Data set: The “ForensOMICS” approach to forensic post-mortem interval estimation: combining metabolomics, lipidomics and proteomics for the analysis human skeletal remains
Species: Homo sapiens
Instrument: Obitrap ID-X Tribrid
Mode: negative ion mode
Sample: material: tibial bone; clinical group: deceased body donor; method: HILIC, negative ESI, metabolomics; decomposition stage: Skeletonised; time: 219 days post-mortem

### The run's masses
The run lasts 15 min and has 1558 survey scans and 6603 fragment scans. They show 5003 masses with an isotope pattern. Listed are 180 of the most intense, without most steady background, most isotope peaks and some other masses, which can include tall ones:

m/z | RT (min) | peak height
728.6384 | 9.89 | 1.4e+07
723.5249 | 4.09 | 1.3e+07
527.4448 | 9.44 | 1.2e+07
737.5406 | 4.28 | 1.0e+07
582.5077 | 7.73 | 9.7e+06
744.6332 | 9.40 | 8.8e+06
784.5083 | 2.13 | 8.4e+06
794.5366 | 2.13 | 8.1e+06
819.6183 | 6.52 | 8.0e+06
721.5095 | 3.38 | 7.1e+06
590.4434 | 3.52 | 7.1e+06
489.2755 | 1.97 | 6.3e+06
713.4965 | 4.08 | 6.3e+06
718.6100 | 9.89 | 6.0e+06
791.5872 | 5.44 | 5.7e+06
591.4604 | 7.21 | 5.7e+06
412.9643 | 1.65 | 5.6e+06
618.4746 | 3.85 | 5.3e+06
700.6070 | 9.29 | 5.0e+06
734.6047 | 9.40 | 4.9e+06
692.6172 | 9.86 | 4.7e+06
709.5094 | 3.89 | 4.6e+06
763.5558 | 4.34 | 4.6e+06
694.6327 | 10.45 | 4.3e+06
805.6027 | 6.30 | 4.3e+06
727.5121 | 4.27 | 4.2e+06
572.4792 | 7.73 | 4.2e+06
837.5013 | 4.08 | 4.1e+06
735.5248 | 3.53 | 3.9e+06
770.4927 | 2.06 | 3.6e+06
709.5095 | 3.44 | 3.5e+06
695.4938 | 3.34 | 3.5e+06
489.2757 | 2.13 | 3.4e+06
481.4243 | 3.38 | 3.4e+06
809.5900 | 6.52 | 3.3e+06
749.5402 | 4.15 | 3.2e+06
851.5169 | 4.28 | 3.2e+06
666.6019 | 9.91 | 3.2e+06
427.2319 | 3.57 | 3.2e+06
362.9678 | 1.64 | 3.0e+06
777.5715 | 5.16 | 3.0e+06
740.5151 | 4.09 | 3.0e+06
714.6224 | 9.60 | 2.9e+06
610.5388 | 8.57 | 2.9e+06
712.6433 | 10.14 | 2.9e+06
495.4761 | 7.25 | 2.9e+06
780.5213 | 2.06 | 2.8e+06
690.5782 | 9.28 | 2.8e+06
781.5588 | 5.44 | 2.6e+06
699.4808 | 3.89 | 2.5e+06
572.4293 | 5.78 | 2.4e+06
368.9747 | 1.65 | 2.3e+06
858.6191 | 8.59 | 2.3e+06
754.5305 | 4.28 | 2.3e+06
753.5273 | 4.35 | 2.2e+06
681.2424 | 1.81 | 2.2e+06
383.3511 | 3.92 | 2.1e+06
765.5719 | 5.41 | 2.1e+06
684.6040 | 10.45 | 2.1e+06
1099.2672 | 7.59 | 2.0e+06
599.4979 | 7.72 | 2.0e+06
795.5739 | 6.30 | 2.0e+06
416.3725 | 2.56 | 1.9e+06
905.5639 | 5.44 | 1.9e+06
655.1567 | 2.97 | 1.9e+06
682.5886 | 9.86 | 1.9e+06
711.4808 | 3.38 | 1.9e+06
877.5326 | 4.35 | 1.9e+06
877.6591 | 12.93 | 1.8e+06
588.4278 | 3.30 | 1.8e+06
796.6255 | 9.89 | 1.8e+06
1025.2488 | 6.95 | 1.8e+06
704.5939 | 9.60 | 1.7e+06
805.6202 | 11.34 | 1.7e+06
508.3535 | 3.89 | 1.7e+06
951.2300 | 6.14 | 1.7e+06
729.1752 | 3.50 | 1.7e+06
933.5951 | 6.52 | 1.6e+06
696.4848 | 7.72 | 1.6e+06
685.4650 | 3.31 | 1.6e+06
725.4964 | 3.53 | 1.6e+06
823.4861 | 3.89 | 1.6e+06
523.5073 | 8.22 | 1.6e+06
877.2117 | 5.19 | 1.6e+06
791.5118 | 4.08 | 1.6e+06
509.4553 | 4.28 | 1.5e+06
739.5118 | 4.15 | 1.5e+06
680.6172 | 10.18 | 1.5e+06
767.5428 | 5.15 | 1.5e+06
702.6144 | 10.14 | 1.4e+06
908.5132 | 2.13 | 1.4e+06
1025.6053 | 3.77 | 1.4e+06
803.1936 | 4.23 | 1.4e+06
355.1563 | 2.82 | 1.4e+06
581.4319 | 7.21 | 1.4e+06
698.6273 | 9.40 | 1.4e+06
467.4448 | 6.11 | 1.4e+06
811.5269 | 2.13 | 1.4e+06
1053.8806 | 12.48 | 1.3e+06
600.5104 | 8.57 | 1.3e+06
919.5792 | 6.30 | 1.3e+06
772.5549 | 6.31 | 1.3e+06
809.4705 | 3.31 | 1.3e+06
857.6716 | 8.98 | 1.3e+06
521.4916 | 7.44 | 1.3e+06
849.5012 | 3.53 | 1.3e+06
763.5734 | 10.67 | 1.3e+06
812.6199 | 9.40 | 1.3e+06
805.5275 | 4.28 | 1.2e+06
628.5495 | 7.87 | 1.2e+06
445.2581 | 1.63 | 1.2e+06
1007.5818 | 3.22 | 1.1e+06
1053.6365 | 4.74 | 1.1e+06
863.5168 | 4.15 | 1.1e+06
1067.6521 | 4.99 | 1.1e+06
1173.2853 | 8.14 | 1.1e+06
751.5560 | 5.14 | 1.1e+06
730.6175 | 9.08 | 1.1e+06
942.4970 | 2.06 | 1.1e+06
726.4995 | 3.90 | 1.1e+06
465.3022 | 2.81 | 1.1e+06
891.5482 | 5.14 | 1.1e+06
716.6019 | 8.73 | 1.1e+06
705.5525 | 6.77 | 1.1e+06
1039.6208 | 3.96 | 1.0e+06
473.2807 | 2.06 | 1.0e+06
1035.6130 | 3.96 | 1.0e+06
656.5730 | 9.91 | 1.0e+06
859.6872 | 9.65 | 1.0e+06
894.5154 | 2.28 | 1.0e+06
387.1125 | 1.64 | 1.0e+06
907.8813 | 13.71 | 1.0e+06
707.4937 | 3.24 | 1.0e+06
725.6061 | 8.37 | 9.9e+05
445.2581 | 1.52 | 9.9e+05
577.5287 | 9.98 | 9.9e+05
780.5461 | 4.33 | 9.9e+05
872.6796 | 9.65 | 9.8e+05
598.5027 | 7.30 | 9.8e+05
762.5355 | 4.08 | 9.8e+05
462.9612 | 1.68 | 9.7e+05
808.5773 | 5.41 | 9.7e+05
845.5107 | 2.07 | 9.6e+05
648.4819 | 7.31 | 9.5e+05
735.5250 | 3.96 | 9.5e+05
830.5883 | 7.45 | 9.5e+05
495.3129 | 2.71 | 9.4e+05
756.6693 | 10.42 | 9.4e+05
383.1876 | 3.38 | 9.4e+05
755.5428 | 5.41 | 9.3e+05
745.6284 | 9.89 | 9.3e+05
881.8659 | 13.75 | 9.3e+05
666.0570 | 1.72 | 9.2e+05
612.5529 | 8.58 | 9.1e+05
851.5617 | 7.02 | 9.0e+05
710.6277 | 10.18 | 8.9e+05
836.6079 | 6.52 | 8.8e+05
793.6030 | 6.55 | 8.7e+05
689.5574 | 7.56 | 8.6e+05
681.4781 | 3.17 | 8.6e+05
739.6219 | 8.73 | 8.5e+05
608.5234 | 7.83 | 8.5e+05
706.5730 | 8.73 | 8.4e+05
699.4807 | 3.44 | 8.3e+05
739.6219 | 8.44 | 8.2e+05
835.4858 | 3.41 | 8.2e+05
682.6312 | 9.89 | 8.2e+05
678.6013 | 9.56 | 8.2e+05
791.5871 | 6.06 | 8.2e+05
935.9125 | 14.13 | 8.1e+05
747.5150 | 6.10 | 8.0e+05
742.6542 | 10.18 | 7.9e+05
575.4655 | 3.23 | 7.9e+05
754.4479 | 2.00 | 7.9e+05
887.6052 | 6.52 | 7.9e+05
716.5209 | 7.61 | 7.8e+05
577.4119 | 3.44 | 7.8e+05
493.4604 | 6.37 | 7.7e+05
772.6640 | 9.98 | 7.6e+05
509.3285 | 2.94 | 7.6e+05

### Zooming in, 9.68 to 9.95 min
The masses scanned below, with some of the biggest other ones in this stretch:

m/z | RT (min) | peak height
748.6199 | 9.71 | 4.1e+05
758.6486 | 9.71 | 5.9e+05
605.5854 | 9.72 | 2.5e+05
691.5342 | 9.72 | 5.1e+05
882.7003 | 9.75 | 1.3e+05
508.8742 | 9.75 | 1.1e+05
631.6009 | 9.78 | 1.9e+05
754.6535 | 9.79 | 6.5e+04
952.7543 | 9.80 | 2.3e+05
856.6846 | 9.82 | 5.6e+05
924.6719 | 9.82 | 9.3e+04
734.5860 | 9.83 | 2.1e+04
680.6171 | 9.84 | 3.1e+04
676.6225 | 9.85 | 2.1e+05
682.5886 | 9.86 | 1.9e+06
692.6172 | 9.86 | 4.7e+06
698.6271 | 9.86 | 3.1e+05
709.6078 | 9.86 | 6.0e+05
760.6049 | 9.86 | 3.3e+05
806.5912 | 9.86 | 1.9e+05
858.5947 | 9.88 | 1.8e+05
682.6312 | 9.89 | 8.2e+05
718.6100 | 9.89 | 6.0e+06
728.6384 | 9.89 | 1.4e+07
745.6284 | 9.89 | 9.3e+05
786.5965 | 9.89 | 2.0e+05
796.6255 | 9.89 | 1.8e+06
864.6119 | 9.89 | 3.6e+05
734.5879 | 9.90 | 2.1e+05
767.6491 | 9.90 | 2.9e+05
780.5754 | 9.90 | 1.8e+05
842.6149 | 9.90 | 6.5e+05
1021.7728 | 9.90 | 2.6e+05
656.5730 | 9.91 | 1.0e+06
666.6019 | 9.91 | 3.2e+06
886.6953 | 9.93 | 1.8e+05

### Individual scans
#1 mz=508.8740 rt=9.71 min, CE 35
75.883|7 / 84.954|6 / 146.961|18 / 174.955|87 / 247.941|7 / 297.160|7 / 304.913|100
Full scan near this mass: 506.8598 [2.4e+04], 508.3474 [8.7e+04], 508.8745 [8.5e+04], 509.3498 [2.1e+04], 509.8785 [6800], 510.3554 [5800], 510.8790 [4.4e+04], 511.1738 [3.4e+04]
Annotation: Reads as inorganic or metal-containing ion. The spectrum may be mixed.

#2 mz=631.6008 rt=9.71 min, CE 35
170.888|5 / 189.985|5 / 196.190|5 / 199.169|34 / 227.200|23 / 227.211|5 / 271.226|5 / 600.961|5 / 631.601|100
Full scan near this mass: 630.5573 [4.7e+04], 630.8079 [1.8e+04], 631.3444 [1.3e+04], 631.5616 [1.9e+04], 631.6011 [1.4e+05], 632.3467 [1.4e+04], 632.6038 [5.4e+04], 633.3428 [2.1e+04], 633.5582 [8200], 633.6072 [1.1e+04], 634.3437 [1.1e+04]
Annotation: Tentative formulas, best first: C42H79O3- 0.65; C37H79N2O5- 0.35. The first would be C42H80O3 as [M-H]-. Under C42H79O3-: assigned product ions: 271.226 C16H31O3-, 227.200 C14H27O2-, 199.169 C12H23O2-.

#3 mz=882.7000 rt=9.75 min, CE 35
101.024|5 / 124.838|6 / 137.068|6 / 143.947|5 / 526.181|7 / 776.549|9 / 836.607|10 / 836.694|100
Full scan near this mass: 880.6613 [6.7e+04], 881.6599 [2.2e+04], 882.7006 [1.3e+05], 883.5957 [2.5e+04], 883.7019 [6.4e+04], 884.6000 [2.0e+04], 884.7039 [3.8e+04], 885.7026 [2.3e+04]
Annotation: The ion is C51H96NO10-.
Peak formulas, by exact mass:
  101.024: C4H5O3-
  836.694: C50H94NO8-

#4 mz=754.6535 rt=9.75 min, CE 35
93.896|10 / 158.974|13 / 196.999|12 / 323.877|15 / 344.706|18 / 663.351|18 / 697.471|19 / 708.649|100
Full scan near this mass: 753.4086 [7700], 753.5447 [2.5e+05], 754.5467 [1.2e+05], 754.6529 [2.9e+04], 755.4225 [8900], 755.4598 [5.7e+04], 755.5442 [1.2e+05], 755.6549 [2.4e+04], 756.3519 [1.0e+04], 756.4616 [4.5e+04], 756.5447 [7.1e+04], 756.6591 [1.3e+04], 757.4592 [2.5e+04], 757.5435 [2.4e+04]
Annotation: Best ion formula, uncertain: C45H88NO7-. The spectrum may be mixed.
Peak formulas, by exact mass:
  708.649: C44H86NO5-

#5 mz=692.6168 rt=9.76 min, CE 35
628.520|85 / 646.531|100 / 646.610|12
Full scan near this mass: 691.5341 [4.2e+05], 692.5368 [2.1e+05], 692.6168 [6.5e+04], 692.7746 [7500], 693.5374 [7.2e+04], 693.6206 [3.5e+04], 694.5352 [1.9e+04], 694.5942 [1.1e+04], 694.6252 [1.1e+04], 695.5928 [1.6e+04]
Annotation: The ion is C43H82NO5-. Much of the strong signal is not assigned to this ion. The spectrum may be mixed.

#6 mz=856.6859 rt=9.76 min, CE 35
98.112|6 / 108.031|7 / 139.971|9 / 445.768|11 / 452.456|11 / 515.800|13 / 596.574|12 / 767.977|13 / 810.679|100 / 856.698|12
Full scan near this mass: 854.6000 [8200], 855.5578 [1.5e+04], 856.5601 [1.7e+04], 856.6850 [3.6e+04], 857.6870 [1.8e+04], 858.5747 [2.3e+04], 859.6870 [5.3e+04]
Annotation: Best ion formula, uncertain: C49H94NO10-.
Peak formulas, by exact mass:
  108.031: C2H6NO4-
  810.679: C48H92NO8-

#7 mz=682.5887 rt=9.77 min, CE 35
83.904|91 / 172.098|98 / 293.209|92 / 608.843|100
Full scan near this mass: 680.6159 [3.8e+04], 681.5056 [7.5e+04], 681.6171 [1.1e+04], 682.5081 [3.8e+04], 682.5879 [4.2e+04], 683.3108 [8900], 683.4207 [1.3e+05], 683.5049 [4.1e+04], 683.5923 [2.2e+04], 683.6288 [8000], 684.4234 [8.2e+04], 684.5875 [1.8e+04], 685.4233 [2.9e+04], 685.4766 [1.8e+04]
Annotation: Appears at about the same time as scan 5, and the two masses fit one molecule, C42H81NO3, as [M+HCOO]- there and [M+Cl]- here. So this ion is probably C42H81ClNO3-.

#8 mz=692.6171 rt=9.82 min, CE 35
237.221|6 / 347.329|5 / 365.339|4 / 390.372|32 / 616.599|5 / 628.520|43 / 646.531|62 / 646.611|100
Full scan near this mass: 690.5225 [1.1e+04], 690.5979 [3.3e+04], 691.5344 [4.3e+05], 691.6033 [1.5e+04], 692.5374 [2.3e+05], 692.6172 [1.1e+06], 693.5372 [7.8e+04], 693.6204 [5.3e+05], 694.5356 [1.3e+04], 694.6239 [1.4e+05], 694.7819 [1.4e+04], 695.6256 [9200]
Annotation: The ion is C43H82NO5-.
Peak formulas, by exact mass:
  237.221: C16H29O-
  347.329: C24H43O-
  365.339: C24H45O2-
  390.372: C26H48NO-
  616.599: C41H78NO2-
  646.611: C42H80NO3-

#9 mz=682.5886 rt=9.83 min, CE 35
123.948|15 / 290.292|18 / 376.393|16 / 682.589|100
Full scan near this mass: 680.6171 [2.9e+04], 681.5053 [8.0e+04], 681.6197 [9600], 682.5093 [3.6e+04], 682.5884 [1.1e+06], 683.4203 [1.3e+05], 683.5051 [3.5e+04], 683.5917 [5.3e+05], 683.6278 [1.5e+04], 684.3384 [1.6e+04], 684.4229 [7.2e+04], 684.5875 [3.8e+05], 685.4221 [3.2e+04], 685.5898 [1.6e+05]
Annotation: Elutes with scan 5, and together they fit one molecule, C42H81NO3, as [M+HCOO]- there and [M+Cl]- here. That would make the ion C42H81ClNO3-.

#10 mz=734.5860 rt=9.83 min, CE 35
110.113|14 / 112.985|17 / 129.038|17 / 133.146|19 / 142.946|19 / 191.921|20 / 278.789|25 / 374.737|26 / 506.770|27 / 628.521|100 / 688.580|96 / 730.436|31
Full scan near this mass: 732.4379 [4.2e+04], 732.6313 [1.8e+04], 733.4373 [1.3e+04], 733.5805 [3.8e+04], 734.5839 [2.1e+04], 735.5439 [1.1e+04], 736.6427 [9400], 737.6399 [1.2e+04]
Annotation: Best ion formula, uncertain: C42H81NNaO7-. Another ion of the same compound would help confirm this.
Peak formulas, by exact mass:
  112.985: C2H2NaO4-
  628.521: C38H71NNaO4-
  688.580: C41H79NNaO5-

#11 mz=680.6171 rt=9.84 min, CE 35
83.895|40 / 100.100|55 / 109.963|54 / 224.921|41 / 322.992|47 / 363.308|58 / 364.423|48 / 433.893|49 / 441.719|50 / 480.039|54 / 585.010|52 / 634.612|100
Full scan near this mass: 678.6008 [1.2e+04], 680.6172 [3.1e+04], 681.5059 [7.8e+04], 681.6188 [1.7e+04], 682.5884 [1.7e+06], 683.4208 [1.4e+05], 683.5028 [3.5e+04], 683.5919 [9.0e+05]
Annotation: Best ion formula, uncertain: C42H82NO5-. Much of the strong signal is not assigned to this ion.

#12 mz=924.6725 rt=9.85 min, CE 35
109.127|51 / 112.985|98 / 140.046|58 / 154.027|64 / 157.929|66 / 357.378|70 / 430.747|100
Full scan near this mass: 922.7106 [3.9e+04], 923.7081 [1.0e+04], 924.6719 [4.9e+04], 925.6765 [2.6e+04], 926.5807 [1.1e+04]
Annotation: Best ion formula, uncertain: C50H95NNaO12-. Another ion of the same compound would help confirm this. Much of the strong signal is not assigned to this ion.

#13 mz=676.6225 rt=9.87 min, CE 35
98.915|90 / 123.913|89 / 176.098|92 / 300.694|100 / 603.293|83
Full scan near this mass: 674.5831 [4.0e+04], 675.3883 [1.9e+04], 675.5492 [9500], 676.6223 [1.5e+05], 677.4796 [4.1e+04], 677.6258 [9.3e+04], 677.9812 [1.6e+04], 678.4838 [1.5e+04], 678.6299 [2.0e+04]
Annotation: Reads as inorganic or metal-containing ion.

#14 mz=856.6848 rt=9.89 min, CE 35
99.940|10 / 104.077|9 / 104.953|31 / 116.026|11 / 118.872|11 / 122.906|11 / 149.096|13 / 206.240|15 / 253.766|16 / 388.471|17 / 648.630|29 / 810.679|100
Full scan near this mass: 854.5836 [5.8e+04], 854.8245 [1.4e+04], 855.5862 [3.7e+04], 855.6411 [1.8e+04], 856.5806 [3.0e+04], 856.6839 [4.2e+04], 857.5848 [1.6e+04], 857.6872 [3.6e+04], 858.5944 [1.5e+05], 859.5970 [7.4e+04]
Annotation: Best ion formula, uncertain: C49H94NO10-.
Peak formulas, by exact mass:
  149.096: C10H13O-
  648.630: C42H82NO3-
  810.679: C48H92NO8-

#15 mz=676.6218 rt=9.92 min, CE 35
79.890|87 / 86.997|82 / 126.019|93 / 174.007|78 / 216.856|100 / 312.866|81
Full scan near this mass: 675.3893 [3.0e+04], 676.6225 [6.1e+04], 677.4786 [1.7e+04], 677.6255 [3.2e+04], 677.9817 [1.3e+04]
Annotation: Best ion formula, uncertain: C43H82NO4-. This scan alone may not settle the call. Much of the strong signal is not assigned to this ion.

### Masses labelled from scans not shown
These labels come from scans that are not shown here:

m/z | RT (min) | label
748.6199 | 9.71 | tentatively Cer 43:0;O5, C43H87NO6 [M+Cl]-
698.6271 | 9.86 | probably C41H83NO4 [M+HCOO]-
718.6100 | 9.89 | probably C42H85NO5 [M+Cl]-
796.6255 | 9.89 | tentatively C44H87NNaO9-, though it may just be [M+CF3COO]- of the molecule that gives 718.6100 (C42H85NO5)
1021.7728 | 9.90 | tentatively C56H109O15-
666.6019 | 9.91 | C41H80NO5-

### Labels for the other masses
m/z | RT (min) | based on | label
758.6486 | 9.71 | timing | probably [M+HCOO]- of the molecule that gives 748.6199 (tentatively Cer 43:0;O5)
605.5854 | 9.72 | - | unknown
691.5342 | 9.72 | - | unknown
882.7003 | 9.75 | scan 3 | C51H96NO10-
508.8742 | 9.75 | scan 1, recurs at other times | probably an inorganic or metal-containing ion (perhaps background, or a peak's tail)
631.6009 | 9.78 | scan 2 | unknown
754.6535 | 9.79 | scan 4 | tentatively C45H88NO7- (the spectrum may be mixed)
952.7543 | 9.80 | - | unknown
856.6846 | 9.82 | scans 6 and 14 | tentatively C49H94NO10-
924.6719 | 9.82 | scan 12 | tentatively C50H95NNaO12- (the spectrum may be mixed)
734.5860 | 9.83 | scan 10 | tentatively C42H81NNaO7-
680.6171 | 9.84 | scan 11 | tentatively C42H82NO5- (the spectrum may be mixed)
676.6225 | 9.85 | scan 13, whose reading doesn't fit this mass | unknown
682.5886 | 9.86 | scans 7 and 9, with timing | probably [M+Cl]- of the molecule that gives 692.6172 (C42H81NO3)
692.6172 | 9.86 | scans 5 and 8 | probably C43H82NO5- (the spectrum may be mixed), which with 682.5886, 709.6078 and 760.6049 fits [M+HCOO]- of C42H81NO3
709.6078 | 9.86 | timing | probably [M+NO3]- of the molecule that gives 692.6172 (C42H81NO3)
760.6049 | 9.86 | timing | probably [M+HCOO+HCOONa]- of the molecule that gives 692.6172 (C42H81NO3)
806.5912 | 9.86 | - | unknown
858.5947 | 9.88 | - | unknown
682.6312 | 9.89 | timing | probably [M-H]- of the molecule that gives 718.6100 (C42H85NO5)
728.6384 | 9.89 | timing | probably [M+HCOO]- of the molecule that gives 718.6100 (C42H85NO5)
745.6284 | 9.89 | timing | probably [M+NO3]- of the molecule that gives 718.6100 (C42H85NO5)
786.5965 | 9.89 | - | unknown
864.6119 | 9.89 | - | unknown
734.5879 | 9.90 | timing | probably [M+HCOO+HCOONa]- of the molecule that gives 666.6019 (C40H79NO3)
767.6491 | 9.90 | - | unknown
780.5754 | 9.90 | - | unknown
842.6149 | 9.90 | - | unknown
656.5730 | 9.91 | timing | probably [M+Cl]- of the molecule that gives 666.6019 (C40H79NO3)
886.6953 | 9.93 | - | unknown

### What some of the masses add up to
- At 9.71 min, 2 masses probably come from one molecule, tentatively Cer 43:0;O5 (C43H87NO6): 748.6199 [M+Cl]- and 758.6486 [M+HCOO]-.
- At 9.86 min, 4 masses probably come from one molecule, C42H81NO3: 692.6172 [M+HCOO]-, 682.5886 [M+Cl]-, 709.6078 [M+NO3]- and 760.6049 [M+HCOO+HCOONa]-.
- At 9.89 min, 4 masses probably come from one molecule, C42H85NO5: 718.6100 [M+Cl]-, 682.6312 [M-H]-, 728.6384 [M+HCOO]- and 745.6284 [M+NO3]-.
- At 9.91 min, 3 masses probably come from one molecule, C40H79NO3: 666.6019 [M+HCOO]-, 656.5730 [M+Cl]- and 734.5879 [M+HCOO+HCOONa]-.